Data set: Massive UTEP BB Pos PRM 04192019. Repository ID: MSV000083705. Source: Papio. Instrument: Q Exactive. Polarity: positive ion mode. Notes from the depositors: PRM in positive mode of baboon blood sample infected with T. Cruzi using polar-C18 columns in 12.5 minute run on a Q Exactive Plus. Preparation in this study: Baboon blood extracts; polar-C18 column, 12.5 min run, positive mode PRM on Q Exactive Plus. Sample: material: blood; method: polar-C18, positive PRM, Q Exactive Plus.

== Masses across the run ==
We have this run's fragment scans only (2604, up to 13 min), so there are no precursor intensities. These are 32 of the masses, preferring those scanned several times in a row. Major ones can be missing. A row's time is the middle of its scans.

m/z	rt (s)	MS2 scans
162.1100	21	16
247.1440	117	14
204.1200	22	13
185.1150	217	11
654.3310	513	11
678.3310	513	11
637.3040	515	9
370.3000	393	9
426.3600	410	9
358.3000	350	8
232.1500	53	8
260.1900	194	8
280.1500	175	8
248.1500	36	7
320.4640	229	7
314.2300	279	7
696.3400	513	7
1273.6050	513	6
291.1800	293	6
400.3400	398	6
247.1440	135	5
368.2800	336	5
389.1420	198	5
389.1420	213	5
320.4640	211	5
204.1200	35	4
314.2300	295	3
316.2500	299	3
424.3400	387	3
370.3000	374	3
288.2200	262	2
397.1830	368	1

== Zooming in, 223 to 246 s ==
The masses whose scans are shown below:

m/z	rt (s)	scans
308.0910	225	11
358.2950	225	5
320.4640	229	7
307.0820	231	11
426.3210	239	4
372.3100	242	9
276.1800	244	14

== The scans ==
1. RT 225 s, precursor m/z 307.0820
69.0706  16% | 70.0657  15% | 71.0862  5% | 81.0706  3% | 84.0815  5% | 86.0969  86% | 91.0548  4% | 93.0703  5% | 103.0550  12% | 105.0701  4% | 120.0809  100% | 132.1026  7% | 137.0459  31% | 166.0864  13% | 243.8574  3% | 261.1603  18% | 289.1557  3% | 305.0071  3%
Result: Tentative composition C16H11N4O3+. This spectrum alone may not be enough to confirm it.

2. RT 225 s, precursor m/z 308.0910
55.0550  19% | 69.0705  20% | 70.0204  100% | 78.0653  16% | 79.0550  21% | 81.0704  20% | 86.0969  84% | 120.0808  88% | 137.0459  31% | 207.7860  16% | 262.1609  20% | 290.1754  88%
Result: Fragments with one fitting formula: 86.0969 C5H12N+, 81.0704 C6H9+, 79.0550 C6H7+, 69.0705 C5H9+, 55.0550 C4H7+. No formula scored well. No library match.

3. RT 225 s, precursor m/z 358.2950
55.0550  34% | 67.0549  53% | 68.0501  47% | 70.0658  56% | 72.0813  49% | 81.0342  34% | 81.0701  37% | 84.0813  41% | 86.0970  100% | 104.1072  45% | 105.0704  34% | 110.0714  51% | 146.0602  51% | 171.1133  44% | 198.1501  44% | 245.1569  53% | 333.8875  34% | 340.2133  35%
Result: Tentative composition C20H40NO4+. A better scan would help confirm this.
Peak formulas, by exact mass:
  198.1501: C11H20NO2+
  105.0704: C8H9+
  104.1072: C5H14NO+
  86.0970: C5H12N+
  84.0813: C5H10N+
  81.0701: C6H9+
  81.0342: C5H5O+
  72.0813: C4H10N+
  70.0658: C4H8N+
  68.0501: C4H6N+
  67.0549: C5H7+
  55.0550: C4H7+

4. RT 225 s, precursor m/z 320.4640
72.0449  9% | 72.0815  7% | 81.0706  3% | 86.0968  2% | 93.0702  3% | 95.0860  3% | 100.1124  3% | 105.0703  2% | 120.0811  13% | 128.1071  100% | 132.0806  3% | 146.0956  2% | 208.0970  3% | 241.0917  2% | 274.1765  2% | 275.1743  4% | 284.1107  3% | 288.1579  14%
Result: Fragments with one fitting formula: 120.0811 C8H10N+, 72.0815 C4H10N+, 72.0449 C3H6NO+. No formula scored well. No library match.

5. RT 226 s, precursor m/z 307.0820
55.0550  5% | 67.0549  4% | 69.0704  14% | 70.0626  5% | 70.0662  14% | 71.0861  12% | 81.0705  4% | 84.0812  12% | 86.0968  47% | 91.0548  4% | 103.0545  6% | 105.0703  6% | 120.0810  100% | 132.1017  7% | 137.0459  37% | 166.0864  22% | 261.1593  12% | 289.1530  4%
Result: Tentative composition C16H11N4O3+. This spectrum alone may not be enough to confirm it.

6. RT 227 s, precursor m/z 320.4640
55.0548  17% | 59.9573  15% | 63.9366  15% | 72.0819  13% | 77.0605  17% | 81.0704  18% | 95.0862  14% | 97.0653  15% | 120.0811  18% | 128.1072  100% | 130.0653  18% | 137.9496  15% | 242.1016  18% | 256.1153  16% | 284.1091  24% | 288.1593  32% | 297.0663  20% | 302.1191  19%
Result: Fragments with one fitting formula: 120.0811 C8H10N+, 95.0862 C7H11+, 81.0704 C6H9+, 77.0605 C3H9O2+, 72.0819 C4H10N+, 55.0548 C4H7+. No formula scored well. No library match.

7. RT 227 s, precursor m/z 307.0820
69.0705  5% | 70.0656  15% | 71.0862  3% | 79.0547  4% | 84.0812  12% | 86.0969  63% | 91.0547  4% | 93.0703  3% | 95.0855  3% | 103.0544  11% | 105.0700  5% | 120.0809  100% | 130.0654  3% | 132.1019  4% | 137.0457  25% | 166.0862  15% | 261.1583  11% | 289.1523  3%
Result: Tentative composition C16H11N4O3+. This spectrum alone may not be enough to confirm it.

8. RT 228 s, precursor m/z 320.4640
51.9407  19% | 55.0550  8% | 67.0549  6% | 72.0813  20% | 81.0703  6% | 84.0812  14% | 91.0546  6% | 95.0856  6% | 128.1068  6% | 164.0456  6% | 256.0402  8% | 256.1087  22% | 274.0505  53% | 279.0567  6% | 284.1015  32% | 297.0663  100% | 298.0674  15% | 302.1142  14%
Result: Fragments with one fitting formula: 95.0856 C7H11+, 91.0546 C7H7+, 84.0812 C5H10N+, 81.0703 C6H9+, 72.0813 C4H10N+, 67.0549 C5H7+, 55.0550 C4H7+. No formula scored well. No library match.

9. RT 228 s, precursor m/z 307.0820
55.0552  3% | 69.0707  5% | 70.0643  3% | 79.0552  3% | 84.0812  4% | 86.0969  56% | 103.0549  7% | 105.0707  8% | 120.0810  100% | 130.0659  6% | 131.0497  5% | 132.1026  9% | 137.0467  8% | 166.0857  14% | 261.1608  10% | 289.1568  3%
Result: Fragments with one fitting formula: 130.0659 C9H8N+, 120.0810 C8H10N+, 105.0707 C8H9+, 103.0549 C8H7+, 86.0969 C5H12N+, 69.0707 C5H9+. No formula scored well. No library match.

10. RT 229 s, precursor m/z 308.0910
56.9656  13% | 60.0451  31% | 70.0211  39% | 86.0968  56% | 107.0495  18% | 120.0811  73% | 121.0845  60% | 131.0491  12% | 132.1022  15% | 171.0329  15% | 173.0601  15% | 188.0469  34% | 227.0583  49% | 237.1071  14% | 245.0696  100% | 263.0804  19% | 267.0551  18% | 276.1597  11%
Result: Fragments with one fitting formula: 120.0811 C8H10N+, 86.0968 C5H12N+, 60.0451 C2H6NO+. Tentative formulas, best first: C10H18N3O6S+, score 0.09. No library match.

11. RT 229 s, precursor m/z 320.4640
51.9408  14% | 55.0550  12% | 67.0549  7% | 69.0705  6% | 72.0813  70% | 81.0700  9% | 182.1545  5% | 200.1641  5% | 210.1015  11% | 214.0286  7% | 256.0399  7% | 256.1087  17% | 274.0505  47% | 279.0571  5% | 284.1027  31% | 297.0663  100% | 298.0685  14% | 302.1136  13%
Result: Fragments with one fitting formula: 81.0700 C6H9+, 72.0813 C4H10N+, 69.0705 C5H9+, 67.0549 C5H7+, 55.0550 C4H7+. No formula scored well. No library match.

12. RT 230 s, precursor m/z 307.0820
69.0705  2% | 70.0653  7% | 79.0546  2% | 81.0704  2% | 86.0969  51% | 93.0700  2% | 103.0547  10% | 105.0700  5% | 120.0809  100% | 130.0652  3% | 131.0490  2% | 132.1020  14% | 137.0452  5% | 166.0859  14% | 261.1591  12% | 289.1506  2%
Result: Fragments with one fitting formula: 120.0809 C8H10N+, 105.0700 C8H9+, 103.0547 C8H7+, 86.0969 C5H12N+, 70.0653 C4H8N+. No formula scored well. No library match.

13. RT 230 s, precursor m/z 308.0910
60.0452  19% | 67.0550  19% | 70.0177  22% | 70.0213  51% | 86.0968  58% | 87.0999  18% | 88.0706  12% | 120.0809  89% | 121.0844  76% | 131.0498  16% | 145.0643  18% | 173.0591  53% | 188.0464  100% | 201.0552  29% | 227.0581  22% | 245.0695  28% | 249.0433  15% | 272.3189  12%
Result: Fragments with one fitting formula: 120.0809 C8H10N+, 86.0968 C5H12N+, 67.0550 C5H7+, 60.0452 C2H6NO+. Tentative formulas, best first: C10H18N3O6S+, score 0.09. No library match.

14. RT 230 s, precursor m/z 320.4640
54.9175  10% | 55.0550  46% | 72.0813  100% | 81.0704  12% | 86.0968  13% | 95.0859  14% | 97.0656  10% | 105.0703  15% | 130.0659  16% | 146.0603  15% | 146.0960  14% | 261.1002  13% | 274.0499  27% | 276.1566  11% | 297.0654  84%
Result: Fragments with one fitting formula: 105.0703 C8H9+, 95.0859 C7H11+, 86.0968 C5H12N+, 81.0704 C6H9+, 72.0813 C4H10N+, 55.0550 C4H7+. No formula scored well. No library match.

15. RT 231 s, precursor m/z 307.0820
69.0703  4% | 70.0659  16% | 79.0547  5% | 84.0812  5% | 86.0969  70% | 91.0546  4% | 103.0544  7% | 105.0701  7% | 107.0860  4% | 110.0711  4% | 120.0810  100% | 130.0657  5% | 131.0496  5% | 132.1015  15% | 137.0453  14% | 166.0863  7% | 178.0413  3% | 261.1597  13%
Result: Fragments with one fitting formula: 120.0810 C8H10N+, 105.0701 C8H9+, 103.0544 C8H7+, 86.0969 C5H12N+, 70.0659 C4H8N+. No formula scored well. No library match.

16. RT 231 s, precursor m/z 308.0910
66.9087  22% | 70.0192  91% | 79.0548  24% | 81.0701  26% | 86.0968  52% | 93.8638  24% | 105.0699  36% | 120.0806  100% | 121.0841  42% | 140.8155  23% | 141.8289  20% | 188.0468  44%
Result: Fragments with one fitting formula: 86.0968 C5H12N+, 81.0701 C6H9+, 79.0548 C6H7+. No formula scored well. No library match.

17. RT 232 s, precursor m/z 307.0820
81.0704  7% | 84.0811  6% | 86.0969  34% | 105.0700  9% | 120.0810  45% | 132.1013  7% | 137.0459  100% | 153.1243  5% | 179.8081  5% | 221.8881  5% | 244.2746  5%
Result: Fragments with one fitting formula: 120.0810 C8H10N+, 105.0700 C8H9+, 86.0969 C5H12N+, 84.0811 C5H10N+, 81.0704 C6H9+. No formula scored well. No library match.

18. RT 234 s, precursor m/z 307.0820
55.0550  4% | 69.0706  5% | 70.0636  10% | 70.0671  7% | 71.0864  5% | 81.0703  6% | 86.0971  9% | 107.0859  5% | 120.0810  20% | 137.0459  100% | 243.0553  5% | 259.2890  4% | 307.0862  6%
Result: Fragments with one fitting formula: 120.0810 C8H10N+, 107.0859 C8H11+, 86.0971 C5H12N+, 81.0703 C6H9+, 69.0706 C5H9+. No formula scored well. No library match.

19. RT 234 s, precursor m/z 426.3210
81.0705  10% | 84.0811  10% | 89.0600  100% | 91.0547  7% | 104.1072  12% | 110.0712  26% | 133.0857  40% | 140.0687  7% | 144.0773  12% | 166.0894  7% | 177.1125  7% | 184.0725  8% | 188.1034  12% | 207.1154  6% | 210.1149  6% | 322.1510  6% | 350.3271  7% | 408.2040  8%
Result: Tentative composition C24H44NO5+.
Peak formulas, by exact mass:
  104.1072: C5H14NO+
  91.0547: C7H7+
  84.0811: C5H10N+
  81.0705: C6H9+

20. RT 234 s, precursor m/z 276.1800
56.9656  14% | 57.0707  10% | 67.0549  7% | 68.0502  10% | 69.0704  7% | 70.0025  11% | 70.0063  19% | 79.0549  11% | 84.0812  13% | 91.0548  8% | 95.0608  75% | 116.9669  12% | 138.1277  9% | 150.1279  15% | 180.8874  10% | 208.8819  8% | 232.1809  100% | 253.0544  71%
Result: Fragments with one fitting formula: 150.1279 C10H16N+, 95.0608 C5H7N2+, 91.0548 C7H7+, 84.0812 C5H10N+, 79.0549 C6H7+, 69.0704 C5H9+, 68.0502 C4H6N+, 67.0549 C5H7+, 57.0707 C4H9+. No formula scored well. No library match.

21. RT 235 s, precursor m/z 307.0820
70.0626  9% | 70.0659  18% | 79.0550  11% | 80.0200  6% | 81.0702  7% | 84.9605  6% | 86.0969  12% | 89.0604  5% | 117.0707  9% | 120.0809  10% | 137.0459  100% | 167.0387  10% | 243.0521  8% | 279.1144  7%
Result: Fragments with one fitting formula: 120.0809 C8H10N+, 117.0707 C9H9+, 89.0604 C4H9O2+, 86.0969 C5H12N+, 81.0702 C6H9+, 79.0550 C6H7+, 70.0659 C4H8N+. No formula scored well. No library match.

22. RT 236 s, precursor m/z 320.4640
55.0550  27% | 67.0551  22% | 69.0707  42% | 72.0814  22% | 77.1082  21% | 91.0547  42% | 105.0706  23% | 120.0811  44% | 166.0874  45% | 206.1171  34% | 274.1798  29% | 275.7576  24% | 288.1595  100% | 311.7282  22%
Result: Fragments with one fitting formula: 120.0811 C8H10N+, 105.0706 C8H9+, 91.0547 C7H7+, 72.0814 C4H10N+, 69.0707 C5H9+, 67.0551 C5H7+, 55.0550 C4H7+. No formula scored well. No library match.

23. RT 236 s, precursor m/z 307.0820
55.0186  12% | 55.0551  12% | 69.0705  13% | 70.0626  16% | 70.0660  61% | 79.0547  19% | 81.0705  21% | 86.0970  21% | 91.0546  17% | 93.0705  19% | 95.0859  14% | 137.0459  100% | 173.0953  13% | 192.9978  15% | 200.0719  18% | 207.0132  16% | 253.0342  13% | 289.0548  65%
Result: Tentative composition C16H11N4O3+. This spectrum alone may not be enough to confirm it.

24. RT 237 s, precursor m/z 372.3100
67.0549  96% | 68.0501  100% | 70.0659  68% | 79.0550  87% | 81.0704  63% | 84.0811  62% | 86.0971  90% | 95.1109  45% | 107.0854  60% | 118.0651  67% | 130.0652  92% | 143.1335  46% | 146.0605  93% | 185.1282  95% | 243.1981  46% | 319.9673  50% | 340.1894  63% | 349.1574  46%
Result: Tentative composition C21H42NO4+. A better scan would help confirm this.
Peak formulas, by exact mass:
  243.1981: C14H27O3+
  130.0652: C9H8N+
  118.0651: C8H8N+
  107.0854: C8H11+
  86.0971: C5H12N+
  84.0811: C5H10N+
  81.0704: C6H9+
  79.0550: C6H7+
  70.0659: C4H8N+
  68.0501: C4H6N+
  67.0549: C5H7+

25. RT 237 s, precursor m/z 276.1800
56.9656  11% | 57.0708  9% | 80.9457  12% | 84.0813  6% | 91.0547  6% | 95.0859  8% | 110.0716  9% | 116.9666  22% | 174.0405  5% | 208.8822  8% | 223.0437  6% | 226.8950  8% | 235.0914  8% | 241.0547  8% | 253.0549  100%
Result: Fragments with one fitting formula: 95.0859 C7H11+, 91.0547 C7H7+, 84.0813 C5H10N+, 57.0708 C4H9+. No formula scored well. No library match.

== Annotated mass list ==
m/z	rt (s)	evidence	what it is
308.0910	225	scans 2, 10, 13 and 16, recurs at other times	no label (perhaps background, or a peak's tail)
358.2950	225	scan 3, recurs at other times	tentatively C20H40NO4+ (perhaps background, or a peak's tail)
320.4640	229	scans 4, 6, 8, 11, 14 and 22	no label
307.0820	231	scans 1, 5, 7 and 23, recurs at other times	tentatively C16H11N4O3+ (perhaps background, or a peak's tail)
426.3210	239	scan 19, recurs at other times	tentatively C24H44NO5+ (perhaps background, or a peak's tail)
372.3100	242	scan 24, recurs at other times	tentatively C21H42NO4+ (perhaps background, or a peak's tail)
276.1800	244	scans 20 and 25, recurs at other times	no label (perhaps background, or a peak's tail)